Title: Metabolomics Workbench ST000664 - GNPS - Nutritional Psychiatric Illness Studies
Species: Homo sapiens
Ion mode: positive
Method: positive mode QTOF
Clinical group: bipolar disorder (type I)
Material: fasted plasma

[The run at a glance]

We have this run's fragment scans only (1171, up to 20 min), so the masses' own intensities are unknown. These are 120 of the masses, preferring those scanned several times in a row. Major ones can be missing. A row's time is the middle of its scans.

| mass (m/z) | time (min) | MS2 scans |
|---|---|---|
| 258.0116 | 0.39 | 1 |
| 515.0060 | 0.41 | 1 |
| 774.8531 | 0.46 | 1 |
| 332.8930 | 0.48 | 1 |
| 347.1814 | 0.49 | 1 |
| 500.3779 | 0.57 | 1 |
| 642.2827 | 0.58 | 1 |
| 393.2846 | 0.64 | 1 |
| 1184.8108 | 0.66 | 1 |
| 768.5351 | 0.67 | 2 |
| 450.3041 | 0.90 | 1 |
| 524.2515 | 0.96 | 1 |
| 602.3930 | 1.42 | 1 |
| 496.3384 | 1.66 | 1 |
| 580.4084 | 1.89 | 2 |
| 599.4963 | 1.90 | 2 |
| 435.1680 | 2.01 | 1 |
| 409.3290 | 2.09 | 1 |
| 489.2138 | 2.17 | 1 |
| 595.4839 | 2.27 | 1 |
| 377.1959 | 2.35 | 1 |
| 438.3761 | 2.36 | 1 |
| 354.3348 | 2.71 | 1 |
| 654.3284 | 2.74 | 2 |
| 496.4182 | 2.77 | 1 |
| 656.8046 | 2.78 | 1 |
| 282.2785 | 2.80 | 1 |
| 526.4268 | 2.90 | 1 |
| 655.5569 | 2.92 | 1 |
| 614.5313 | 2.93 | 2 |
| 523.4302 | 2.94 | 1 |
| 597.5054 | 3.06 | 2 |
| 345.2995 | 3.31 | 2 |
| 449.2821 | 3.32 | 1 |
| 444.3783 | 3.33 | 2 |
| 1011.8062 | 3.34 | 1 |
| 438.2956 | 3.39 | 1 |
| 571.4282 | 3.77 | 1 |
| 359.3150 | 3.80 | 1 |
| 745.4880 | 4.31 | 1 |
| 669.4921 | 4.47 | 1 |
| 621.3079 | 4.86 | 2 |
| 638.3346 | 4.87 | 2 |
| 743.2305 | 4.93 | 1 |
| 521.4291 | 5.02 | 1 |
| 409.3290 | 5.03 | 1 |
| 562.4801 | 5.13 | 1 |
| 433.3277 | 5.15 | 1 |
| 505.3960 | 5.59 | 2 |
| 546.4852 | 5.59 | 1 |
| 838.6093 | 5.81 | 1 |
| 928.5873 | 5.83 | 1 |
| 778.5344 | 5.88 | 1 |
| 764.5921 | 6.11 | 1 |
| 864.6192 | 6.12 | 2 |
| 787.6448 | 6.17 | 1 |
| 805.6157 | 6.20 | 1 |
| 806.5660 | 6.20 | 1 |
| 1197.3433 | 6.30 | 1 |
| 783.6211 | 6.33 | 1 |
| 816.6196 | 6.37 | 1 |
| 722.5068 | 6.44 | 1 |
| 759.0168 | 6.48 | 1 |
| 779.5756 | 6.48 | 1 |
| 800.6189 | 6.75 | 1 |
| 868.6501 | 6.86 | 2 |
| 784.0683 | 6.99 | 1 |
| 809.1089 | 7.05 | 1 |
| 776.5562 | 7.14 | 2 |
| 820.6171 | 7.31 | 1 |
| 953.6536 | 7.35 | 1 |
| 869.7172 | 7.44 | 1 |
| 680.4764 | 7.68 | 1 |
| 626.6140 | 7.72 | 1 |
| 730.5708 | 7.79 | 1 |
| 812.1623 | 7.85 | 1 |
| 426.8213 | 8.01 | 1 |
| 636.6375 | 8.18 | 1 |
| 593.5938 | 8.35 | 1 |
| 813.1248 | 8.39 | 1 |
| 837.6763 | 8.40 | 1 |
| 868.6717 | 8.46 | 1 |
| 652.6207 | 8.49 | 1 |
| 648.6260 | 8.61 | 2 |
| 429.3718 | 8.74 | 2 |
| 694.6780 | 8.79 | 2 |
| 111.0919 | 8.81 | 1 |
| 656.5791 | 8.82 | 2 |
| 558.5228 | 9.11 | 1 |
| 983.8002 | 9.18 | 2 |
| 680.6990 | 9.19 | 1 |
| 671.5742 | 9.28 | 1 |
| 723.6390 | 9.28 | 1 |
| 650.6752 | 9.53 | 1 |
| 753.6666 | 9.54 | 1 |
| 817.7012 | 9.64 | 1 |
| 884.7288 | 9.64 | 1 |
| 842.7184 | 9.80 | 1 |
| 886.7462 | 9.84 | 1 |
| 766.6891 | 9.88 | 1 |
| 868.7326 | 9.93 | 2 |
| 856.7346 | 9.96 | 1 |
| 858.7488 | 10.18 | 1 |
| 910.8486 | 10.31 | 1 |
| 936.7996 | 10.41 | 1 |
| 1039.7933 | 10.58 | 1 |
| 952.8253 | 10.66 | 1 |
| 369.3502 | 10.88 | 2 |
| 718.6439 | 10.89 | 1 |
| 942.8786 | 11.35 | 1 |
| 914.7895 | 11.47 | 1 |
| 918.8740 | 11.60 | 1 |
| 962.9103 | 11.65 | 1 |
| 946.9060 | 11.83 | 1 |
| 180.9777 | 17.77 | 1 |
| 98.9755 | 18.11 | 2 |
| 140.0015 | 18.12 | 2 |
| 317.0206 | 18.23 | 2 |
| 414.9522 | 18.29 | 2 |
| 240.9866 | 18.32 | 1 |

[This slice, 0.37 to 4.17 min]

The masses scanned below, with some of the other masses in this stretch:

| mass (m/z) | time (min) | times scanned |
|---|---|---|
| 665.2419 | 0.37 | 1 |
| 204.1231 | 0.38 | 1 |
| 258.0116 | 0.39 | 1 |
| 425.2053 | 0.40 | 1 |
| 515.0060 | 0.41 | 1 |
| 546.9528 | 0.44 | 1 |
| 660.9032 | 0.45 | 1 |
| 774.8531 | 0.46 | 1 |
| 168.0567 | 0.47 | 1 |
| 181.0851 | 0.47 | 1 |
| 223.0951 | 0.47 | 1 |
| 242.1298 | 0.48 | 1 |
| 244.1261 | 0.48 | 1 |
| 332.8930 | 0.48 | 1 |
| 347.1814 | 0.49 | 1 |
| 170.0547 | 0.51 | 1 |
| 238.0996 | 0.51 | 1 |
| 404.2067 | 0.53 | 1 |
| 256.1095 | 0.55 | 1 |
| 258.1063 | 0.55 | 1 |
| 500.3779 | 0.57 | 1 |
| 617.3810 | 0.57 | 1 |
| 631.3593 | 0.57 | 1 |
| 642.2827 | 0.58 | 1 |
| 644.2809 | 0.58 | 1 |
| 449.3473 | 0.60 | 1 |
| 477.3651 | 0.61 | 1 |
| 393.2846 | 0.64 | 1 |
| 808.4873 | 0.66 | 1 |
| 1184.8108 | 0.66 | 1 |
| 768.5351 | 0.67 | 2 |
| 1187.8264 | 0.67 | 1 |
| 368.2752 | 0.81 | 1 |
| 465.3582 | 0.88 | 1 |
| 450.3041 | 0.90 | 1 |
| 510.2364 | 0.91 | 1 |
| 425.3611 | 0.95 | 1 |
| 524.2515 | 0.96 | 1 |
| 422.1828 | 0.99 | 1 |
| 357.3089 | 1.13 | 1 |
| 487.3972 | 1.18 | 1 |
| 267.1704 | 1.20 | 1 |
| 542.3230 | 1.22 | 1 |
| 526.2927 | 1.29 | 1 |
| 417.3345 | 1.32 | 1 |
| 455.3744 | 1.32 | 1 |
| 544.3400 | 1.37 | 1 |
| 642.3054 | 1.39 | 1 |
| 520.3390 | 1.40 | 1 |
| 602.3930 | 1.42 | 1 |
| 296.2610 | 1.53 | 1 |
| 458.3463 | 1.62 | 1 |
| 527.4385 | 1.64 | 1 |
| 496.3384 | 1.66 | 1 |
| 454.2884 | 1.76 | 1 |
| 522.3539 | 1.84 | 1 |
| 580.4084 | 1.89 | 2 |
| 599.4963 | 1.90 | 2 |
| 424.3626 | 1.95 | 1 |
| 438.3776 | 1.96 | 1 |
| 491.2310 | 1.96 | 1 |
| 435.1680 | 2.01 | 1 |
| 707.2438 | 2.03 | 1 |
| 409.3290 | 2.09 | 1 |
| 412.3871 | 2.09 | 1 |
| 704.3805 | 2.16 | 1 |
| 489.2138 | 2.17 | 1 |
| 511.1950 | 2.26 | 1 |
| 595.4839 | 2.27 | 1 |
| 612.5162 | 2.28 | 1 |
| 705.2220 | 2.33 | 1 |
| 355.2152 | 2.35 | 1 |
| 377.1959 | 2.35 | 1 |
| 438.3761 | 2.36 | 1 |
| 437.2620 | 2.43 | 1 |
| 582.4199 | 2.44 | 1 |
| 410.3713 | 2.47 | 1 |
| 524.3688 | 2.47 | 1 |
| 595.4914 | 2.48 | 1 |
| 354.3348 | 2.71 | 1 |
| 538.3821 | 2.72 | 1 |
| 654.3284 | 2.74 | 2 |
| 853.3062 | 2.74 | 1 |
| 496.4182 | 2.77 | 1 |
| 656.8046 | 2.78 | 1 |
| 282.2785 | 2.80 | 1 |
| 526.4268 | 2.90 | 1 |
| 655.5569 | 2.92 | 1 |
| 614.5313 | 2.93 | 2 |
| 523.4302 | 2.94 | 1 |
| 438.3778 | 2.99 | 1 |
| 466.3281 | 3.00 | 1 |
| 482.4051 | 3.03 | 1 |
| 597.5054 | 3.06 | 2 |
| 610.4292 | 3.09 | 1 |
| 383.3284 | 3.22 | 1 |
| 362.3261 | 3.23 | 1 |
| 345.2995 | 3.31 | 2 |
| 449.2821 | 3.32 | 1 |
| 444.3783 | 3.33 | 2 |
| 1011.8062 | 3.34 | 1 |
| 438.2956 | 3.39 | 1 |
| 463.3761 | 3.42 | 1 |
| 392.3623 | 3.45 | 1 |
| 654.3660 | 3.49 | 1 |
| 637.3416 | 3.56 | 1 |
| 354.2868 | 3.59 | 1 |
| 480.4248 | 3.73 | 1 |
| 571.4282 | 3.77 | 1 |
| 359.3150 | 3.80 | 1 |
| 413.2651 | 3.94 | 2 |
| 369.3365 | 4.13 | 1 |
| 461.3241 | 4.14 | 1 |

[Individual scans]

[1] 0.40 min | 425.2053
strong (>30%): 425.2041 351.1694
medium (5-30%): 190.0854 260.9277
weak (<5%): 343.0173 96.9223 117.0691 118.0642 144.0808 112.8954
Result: Level 3: C24H28N2O5 | [M+H]+ | benazepril or isomer | CCOC(=O)C(CCc1ccccc1)NC1CCc2ccccc2N(CC(=O)O)C1=O. Compound class: Organic acids and derivatives / Carboxylic acids and derivatives.

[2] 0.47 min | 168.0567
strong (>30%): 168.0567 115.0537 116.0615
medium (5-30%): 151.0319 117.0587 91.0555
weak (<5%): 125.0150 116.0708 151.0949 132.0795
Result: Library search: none. Ranked ion formulas (unconfirmed): C9H11ClN+, score 0.41. Precursor loses NH3 to 151.0319. Small ions: 91.0555 C7H7+.

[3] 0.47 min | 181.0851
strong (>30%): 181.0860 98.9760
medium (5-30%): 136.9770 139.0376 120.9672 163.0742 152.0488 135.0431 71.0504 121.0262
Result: The ion is C10H13O3+. May be an in-source fragment.

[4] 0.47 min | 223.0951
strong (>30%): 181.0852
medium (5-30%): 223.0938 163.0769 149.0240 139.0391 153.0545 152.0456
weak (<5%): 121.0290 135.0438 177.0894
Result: The ion is C12H15O4+. Class: Fatty Acyls.

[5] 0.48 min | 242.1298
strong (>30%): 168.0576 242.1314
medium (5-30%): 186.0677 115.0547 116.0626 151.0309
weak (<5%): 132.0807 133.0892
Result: C13H20ClNO, seen as [M+H]+. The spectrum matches threo-Dihydrobupropion, CC(NC(C)(C)C)C(O)c1cccc(Cl)c1 (MSI level 2). (Benzenoids > Benzene and substituted derivatives)

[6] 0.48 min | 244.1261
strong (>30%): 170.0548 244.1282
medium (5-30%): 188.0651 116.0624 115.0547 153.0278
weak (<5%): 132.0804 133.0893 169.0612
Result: Tentative composition C13H21ClNO+. What was isolated is the M+2 isotope of that ion.

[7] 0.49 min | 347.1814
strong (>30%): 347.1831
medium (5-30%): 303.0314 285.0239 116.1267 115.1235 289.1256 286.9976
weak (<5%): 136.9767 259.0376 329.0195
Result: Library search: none. Formula: undetermined. Small ions: 115.1235 C6H15N2+.

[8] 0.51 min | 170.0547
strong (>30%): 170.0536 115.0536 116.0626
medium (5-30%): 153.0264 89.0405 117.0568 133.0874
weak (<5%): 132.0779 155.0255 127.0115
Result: Tentative composition C9H11ClN+. What was isolated is the M+2 isotope of that ion.

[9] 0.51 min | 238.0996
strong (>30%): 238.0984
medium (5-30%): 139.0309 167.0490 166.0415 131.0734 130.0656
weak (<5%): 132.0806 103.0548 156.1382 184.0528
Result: The ion is C13H17ClNO+.

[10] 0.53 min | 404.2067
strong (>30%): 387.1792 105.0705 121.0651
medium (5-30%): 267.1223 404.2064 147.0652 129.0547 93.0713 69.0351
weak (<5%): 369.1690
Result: Ion C22H30NO6+, likely [M+NH4]+ of C22H26O6; structure open.
Ranked candidates for C22H26O6 [M+NH4]+:
  Cc1ccc(C2OC3COC(c4ccc(C)cc4)OC3C(C(O)CO)O2)cc1 (47%)
  Cc1cccc(C2OC3COC(c4cccc(C)c4)OC3C(C(O)CO)O2)c1 (6%)
  Cc1ccccc1C1OC2COC(c3ccccc3C)OC2C(C(O)CO)O1 (5%)
  Cc1ccc(C2OCC(C3OC(c4ccc(C)cc4)OC3C(O)CO)O2)cc1 (4%)
  other (38%)

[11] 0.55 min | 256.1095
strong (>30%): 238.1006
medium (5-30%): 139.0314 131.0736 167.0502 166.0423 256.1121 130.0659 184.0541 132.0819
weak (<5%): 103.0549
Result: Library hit: Radafaxine; C13H18ClNO2; [M+H]+; c1cc(Cl)cc(C2(O)OCC(C)(C)NC2C)c1. The spectrum does not separate it from hydroxybupropion (CC(NC(C)(C)CO)C(=O)c1cccc(Cl)c1). Class: Organoheterocyclic compounds / Oxazinanes.

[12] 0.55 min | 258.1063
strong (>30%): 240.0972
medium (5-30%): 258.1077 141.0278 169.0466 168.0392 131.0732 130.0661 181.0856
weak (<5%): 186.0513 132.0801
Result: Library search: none. Ranked ion formulas (unconfirmed): C10H16N3O5+, score 0.84. Top candidate: [M+H]+ of C10H15N3O5. Precursor loses H2O to 240.0972. Small ions: 168.0392 C6H6N3O3+, 130.0661 C9H8N+.

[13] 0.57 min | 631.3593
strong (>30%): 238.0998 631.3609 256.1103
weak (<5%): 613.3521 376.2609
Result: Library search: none. Ranked ion formulas (unconfirmed): C39H51O7+, score 0.59. Top candidate: [M+H]+ of C39H50O7.

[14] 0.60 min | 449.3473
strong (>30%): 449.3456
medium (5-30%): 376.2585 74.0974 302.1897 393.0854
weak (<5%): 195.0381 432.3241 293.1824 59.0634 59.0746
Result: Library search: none. Ranked ion formulas (unconfirmed): C25H45N4O3+, score 0.77. Top candidate: [M+H]+ of C25H44N4O3. Assuming C25H45N4O3+: fragments: 432.3241 C25H42N3O3+, 376.2585 C21H34N3O3+, 74.0974 C4H12N+. Precursor loses NH3 to 432.3241.

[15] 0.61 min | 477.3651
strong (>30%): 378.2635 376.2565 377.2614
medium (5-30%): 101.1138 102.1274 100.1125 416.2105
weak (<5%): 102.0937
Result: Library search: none. Formula: undetermined. Small ions: 102.1274 C6H16N+, 100.1125 C6H14N+.

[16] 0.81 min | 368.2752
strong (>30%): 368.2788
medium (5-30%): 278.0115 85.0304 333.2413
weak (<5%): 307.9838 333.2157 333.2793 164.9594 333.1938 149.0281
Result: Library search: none. Formula: undetermined. Precursor loses H2O + NH3 to 333.2413.

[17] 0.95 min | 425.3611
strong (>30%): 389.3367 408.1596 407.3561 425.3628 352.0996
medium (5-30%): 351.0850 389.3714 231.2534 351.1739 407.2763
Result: Tentative composition C26H49O4+.

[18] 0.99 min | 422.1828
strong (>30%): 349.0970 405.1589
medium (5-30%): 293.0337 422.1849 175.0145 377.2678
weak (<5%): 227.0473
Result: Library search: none. Formula: undetermined. Precursor loses NH3 to 405.1589.

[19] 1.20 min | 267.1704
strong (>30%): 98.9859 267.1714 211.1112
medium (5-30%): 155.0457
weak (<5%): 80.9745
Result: Tributyl phosphate, CCCCOP(=O)(OCCCC)OCCCC; C12H27O4P, [M+H]+. No standard was run. Some main peaks are unassigned, so the spectrum may be mixed.

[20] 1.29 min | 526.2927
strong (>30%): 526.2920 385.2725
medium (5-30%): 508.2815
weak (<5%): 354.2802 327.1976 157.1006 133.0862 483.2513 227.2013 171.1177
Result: Assigned ions: 508.2815 C27H43NO6P+, 354.2802 C24H36NO+, 327.1976 C21H27O3+. Fragments are those of a lysophosphatidylethanolamine. Mass fits LPE 22:6, C27H44NO7P, as [M+H]+.

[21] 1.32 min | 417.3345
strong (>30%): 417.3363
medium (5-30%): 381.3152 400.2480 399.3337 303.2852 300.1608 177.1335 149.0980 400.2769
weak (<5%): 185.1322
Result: Tentative composition C27H45O3+.

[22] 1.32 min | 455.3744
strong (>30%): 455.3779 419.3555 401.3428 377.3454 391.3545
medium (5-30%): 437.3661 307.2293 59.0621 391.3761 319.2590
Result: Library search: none. Formula: undetermined. Precursor loses H2O to 437.3661, 2 H2O to 419.3555.

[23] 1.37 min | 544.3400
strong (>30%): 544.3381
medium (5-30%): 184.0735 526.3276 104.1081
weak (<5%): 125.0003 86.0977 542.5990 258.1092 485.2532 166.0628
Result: Fragment formulas: 526.3276 C28H49NO6P+, 184.0735 C5H15NO4P+, 104.1081 C5H14NO+. [M+H]+ of LPC 20:4, C28H50NO7P (rule-based lipid annotation).

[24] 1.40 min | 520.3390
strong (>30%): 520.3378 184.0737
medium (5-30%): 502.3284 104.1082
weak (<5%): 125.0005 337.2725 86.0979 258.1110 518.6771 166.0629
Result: Assigned product ions: 502.3284 C26H49NO6P+, 184.0737 C5H15NO4P+. Level 3: LPC 18:2 | C26H50NO7P | [M+H]+.

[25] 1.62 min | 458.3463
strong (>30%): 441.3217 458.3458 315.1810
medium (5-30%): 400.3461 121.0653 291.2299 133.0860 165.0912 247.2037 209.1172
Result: Ion C25H48NO6+, likely [M+NH4]+ of C25H44O6; structure open. Class: Benzene and substituted derivatives.
Ranked candidates for C25H44O6 [M+NH4]+:
  CCCCCCC(C)(C)c1ccc(OCCOCCOCCOCCOCCO)cc1 (50%)
  CCCCCCCCCc1ccc(OCCOCCOCCOCCOCCO)cc1 (6%)
  CCC(C)CCC(CC)c1ccc(OCCOCCOCCOCCOCCO)cc1 (4%)
  CCCCCC(C)(CC)c1ccc(OCCOCCOCCOCCOCCO)cc1 (4%)
  other (36%)

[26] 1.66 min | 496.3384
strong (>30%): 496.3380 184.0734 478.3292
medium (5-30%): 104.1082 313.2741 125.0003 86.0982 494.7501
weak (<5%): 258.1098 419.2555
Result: Fragments are those of a lysophosphatidylcholine. Mass fits LPC 16:0, C24H50NO7P, as [M+H]+. Branching and the place of the chain on the backbone are not determined.

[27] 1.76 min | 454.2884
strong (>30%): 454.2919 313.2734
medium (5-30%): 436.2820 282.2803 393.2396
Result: [M+H]+ of LPE 16:0, C21H44NO7P (rule-based lipid annotation).

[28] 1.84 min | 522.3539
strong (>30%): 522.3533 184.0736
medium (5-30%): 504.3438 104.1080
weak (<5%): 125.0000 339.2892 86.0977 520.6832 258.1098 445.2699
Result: Lipid: LPC 18:1 (C26H52NO7P, [M+H]+).

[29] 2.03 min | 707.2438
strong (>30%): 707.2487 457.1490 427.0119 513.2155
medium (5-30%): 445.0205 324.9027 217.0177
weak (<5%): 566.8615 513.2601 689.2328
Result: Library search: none. Formula: undetermined.

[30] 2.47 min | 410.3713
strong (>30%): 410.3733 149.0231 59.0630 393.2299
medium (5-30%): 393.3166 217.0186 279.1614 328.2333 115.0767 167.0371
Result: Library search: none. Formula: undetermined. Small ions: 115.0767 C6H11O2+.

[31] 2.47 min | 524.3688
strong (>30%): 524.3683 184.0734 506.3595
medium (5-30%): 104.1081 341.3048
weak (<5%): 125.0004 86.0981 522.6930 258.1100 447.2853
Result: Peaks explained: 506.3595 C26H53NO6P+, 341.3048 C21H41O3+, 258.1100 C8H21NO6P+, 184.0734 C5H15NO4P+, 125.0004 C2H6O4P+, 104.1081 C5H14NO+. Fragments are those of a lysophosphatidylcholine. Mass fits LPC 18:0, C26H54NO7P, as [M+H]+.

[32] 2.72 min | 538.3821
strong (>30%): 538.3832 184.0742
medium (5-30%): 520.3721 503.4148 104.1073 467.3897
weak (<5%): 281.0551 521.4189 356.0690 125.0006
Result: LPC 19:0, C27H56NO7P, [M+H]+; lysophosphatidylcholine by its class-specific fragments.

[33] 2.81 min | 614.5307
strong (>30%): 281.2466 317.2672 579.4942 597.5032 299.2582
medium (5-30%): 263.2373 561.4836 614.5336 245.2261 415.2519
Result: Assigned ions: 579.4942 C36H67O5+, 317.2672 C18H37O4+, 299.2582 C18H35O3+, 281.2466 C18H33O2+, 263.2373 C18H31O+, 245.2261 C18H29+. Ion C36H72NO6+, likely [M+NH4]+ of C36H68O6; structure open.

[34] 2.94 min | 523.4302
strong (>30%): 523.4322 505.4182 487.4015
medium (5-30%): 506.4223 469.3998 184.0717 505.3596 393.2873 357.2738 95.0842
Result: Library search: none. Formula: undetermined. Precursor loses 3 H2O to 469.3998.

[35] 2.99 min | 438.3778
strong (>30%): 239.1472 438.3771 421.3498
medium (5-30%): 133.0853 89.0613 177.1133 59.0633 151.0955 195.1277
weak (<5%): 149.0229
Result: Assigned ions: 421.3498 C23H49O6+, 239.1472 C10H23O6+, 151.0955 C6H15O4+. Ion C23H52NO6+, likely [M+NH4]+ of C23H48O6; structure open. Class: Organooxygen compounds.
Ranked candidates for C23H48O6 [M+NH4]+:
  2-[2-[2-[2-(2-tridecoxyethoxy)ethoxy]ethoxy]ethoxy]ethanol, CCCCCCCCCCCCCOCCOCCOCCOCCOCCO (20%)
  CCCCCCCCCCCC(C)OCCOCCOCCOCCOCCO (in silico) (8%)
  CC(C)CC(C)CCCC(C)CCOCCOCCOCCOCCOCCO (3%)
  other (69%)

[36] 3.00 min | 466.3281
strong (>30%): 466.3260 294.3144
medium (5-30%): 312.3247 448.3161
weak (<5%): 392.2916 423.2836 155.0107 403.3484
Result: Assigned ions: 448.3161 C23H47NO5P+, 312.3247 C20H42NO+, 294.3144 C20H40N+. Ion C23H49NO6P+, likely [M+H]+ of C23H48NO6P; structure open. Class: Glycerophospholipids.

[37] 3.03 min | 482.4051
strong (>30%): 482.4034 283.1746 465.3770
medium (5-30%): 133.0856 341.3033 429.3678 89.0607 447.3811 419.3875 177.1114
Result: Ion C25H56NO7+, likely [M+NH4]+ of C25H52O7; structure open. Class: Organooxygen compounds.
Ranked candidates for C25H52O7 [M+NH4]+:
  CCCCCCCCCCCCCOCCOCCOCCOCCOCCOCCO (22%)
  CCCCCCCCCCCC(C)OCCOCCOCCOCCOCCOCCO (in silico) (10%)
  other (68%)

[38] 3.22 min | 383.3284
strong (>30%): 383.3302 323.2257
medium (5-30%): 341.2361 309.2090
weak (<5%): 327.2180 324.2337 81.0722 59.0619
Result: Tentative composition C27H43O+. This spectrum alone may not be enough to confirm it.

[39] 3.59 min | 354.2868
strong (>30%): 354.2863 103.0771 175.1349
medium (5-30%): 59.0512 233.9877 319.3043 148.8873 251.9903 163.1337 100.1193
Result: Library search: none. Formula: undetermined. Small ions: 163.1337 C8H19O3+.

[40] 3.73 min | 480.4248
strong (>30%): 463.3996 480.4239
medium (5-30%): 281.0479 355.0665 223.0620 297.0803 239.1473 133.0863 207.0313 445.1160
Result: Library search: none. Formula: undetermined. Precursor loses NH3 to 463.3996.

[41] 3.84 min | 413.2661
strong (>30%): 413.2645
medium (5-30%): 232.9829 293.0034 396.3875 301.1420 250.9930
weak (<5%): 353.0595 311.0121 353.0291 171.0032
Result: Tentative composition C24H38NaO4+.

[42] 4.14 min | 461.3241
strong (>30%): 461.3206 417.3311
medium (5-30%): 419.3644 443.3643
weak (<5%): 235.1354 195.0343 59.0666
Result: Ion C26H46NaO5+, likely [M+Na]+ of C26H46O5; structure open. This ion alone may not settle the call.

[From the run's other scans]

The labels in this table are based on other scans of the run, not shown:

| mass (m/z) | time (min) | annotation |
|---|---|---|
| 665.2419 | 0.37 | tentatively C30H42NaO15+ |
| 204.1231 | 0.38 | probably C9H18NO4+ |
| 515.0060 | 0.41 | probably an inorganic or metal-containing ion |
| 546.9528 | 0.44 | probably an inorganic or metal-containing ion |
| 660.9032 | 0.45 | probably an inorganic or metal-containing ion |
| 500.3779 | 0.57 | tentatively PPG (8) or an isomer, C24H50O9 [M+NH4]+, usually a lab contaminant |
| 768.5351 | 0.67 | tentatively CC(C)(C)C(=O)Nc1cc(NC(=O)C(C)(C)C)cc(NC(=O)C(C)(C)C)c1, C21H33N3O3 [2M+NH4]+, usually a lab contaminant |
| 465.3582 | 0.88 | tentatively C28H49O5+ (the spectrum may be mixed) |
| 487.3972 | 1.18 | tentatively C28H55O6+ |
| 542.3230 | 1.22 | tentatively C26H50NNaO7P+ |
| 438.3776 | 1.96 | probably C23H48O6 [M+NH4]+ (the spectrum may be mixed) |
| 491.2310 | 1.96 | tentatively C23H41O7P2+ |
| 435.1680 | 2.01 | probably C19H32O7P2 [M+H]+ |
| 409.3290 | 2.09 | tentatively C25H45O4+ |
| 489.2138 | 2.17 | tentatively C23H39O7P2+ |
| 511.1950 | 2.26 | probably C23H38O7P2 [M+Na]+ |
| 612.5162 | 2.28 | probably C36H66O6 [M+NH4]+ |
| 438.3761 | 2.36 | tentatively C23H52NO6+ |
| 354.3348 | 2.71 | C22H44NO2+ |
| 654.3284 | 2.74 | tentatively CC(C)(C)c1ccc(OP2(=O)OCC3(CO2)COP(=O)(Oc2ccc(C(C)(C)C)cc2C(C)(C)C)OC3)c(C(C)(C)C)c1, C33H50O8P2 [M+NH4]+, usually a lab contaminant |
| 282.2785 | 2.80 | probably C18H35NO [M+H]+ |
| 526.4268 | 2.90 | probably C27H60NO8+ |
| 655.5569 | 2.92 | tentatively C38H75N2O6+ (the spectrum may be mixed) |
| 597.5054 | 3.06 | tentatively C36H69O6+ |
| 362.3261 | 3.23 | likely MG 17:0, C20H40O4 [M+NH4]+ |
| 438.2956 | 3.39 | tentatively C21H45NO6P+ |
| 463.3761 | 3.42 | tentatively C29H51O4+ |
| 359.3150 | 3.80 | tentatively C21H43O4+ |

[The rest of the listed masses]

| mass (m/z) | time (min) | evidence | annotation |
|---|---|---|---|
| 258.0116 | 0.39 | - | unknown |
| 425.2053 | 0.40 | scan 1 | tentatively benazepril or an isomer, C24H28N2O5 [M+H]+ |
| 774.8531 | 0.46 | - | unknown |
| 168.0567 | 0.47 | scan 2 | unknown |
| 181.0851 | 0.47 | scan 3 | probably C10H13O3+ |
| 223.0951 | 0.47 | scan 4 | C12H15O4+ |
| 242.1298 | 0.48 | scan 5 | putatively threo-Dihydrobupropion, C13H20ClNO [M+H]+ |
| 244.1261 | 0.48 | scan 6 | perhaps an isotope peak of C13H21ClNO+ |
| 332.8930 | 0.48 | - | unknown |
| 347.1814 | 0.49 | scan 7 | unknown |
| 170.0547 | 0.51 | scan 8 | perhaps an isotope peak of C9H11ClN+ |
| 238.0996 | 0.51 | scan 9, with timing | probably [M+H-H2O]+ of the molecule that gives 256.1095 (putatively Radafaxine or an isomer) |
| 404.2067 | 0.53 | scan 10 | probably C22H26O6 [M+NH4]+ |
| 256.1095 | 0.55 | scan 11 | putatively Radafaxine or an isomer, C13H18ClNO2 [M+H]+ |
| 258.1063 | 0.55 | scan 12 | unknown |
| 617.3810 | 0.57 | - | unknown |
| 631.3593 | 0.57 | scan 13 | unknown |
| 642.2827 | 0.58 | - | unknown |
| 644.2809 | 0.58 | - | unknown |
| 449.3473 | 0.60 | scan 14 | unknown |
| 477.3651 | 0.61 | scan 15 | unknown |
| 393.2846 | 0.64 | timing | probably [M+NH4]+ of the molecule that gives 768.5351 (C21H33N3O3), usually a lab contaminant |
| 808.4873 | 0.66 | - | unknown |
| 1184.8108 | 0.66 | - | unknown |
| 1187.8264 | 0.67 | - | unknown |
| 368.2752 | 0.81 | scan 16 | unknown |
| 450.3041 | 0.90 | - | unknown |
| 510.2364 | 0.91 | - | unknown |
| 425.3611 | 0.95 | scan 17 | tentatively C26H49O4+ |
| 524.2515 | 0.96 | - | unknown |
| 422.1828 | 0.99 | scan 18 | unknown |
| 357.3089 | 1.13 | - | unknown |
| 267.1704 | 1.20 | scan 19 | likely Tributyl phosphate, C12H27O4P [M+H]+ (the spectrum may be mixed), usually a lab contaminant |
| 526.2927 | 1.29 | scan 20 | LPE 22:6, C27H44NO7P [M+H]+ |
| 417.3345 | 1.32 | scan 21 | tentatively C27H45O3+ |
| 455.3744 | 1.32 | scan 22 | unknown |
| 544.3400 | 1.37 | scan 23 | LPC 20:4, C28H50NO7P [M+H]+ |
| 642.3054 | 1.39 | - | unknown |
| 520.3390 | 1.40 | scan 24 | LPC 18:2, C26H50NO7P [M+H]+ |
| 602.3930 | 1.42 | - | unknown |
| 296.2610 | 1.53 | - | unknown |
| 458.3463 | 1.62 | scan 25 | probably C25H44O6 [M+NH4]+ |
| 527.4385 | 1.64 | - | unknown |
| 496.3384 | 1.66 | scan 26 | LPC 16:0, C24H50NO7P [M+H]+ |
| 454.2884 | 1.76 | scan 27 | LPE 16:0, C21H44NO7P [M+H]+ |
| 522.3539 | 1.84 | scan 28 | LPC 18:1, C26H52NO7P [M+H]+ |
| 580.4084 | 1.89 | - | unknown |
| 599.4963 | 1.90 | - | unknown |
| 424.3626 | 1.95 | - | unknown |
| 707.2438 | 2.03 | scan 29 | unknown |
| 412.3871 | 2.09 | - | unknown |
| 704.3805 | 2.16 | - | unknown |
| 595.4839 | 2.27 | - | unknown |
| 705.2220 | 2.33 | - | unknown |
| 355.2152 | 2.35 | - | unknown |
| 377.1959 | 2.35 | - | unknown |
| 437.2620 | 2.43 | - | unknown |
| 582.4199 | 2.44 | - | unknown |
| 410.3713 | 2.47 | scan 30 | unknown |
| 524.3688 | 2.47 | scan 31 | LPC 18:0, C26H54NO7P [M+H]+ |
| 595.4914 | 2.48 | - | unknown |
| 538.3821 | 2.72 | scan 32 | LPC 19:0, C27H56NO7P [M+H]+ |
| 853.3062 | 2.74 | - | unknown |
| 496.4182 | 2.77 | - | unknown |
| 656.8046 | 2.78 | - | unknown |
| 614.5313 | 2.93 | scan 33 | probably C36H68O6 [M+NH4]+ |
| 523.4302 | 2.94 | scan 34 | unknown |
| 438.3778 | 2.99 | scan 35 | probably C23H48O6 [M+NH4]+ |
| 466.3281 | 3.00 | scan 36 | probably C23H48NO6P [M+H]+ |
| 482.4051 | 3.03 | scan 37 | probably C25H52O7 [M+NH4]+ |
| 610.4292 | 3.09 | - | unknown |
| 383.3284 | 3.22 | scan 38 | tentatively C27H43O+ |
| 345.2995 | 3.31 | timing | probably [M+H]+ of the molecule that gives 362.3261 (likely MG 17:0) |
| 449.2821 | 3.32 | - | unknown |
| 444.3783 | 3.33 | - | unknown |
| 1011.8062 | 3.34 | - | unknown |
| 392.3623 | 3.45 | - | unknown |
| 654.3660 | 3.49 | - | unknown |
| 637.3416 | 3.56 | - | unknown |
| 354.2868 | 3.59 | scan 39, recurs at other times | unknown (perhaps background, or a peak's tail) |
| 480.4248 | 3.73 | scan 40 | unknown |
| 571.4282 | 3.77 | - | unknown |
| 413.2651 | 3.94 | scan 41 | tentatively C24H38NaO4+ |
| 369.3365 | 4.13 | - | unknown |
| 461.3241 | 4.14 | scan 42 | probably C26H46O5 [M+Na]+ |

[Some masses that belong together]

- At 0.55 min, 2 masses probably come from one molecule, putatively Radafaxine or an isomer (C13H18ClNO2): 256.1095 [M+H]+ and 238.0996 [M+H-H2O]+.
- At 0.67 min, 2 masses probably come from one molecule, tentatively CC(C)(C)C(=O)Nc1cc(NC(=O)C(C)(C)C)cc(NC(=O)C(C)(C)C)c1 (C21H33N3O3), usually a lab contaminant: 768.5351 [2M+NH4]+ and 393.2846 [M+NH4]+.
- At 3.23 min, 2 masses probably come from one molecule, likely MG 17:0 (C20H40O4): 362.3261 [M+NH4]+ and 345.2995 [M+H]+.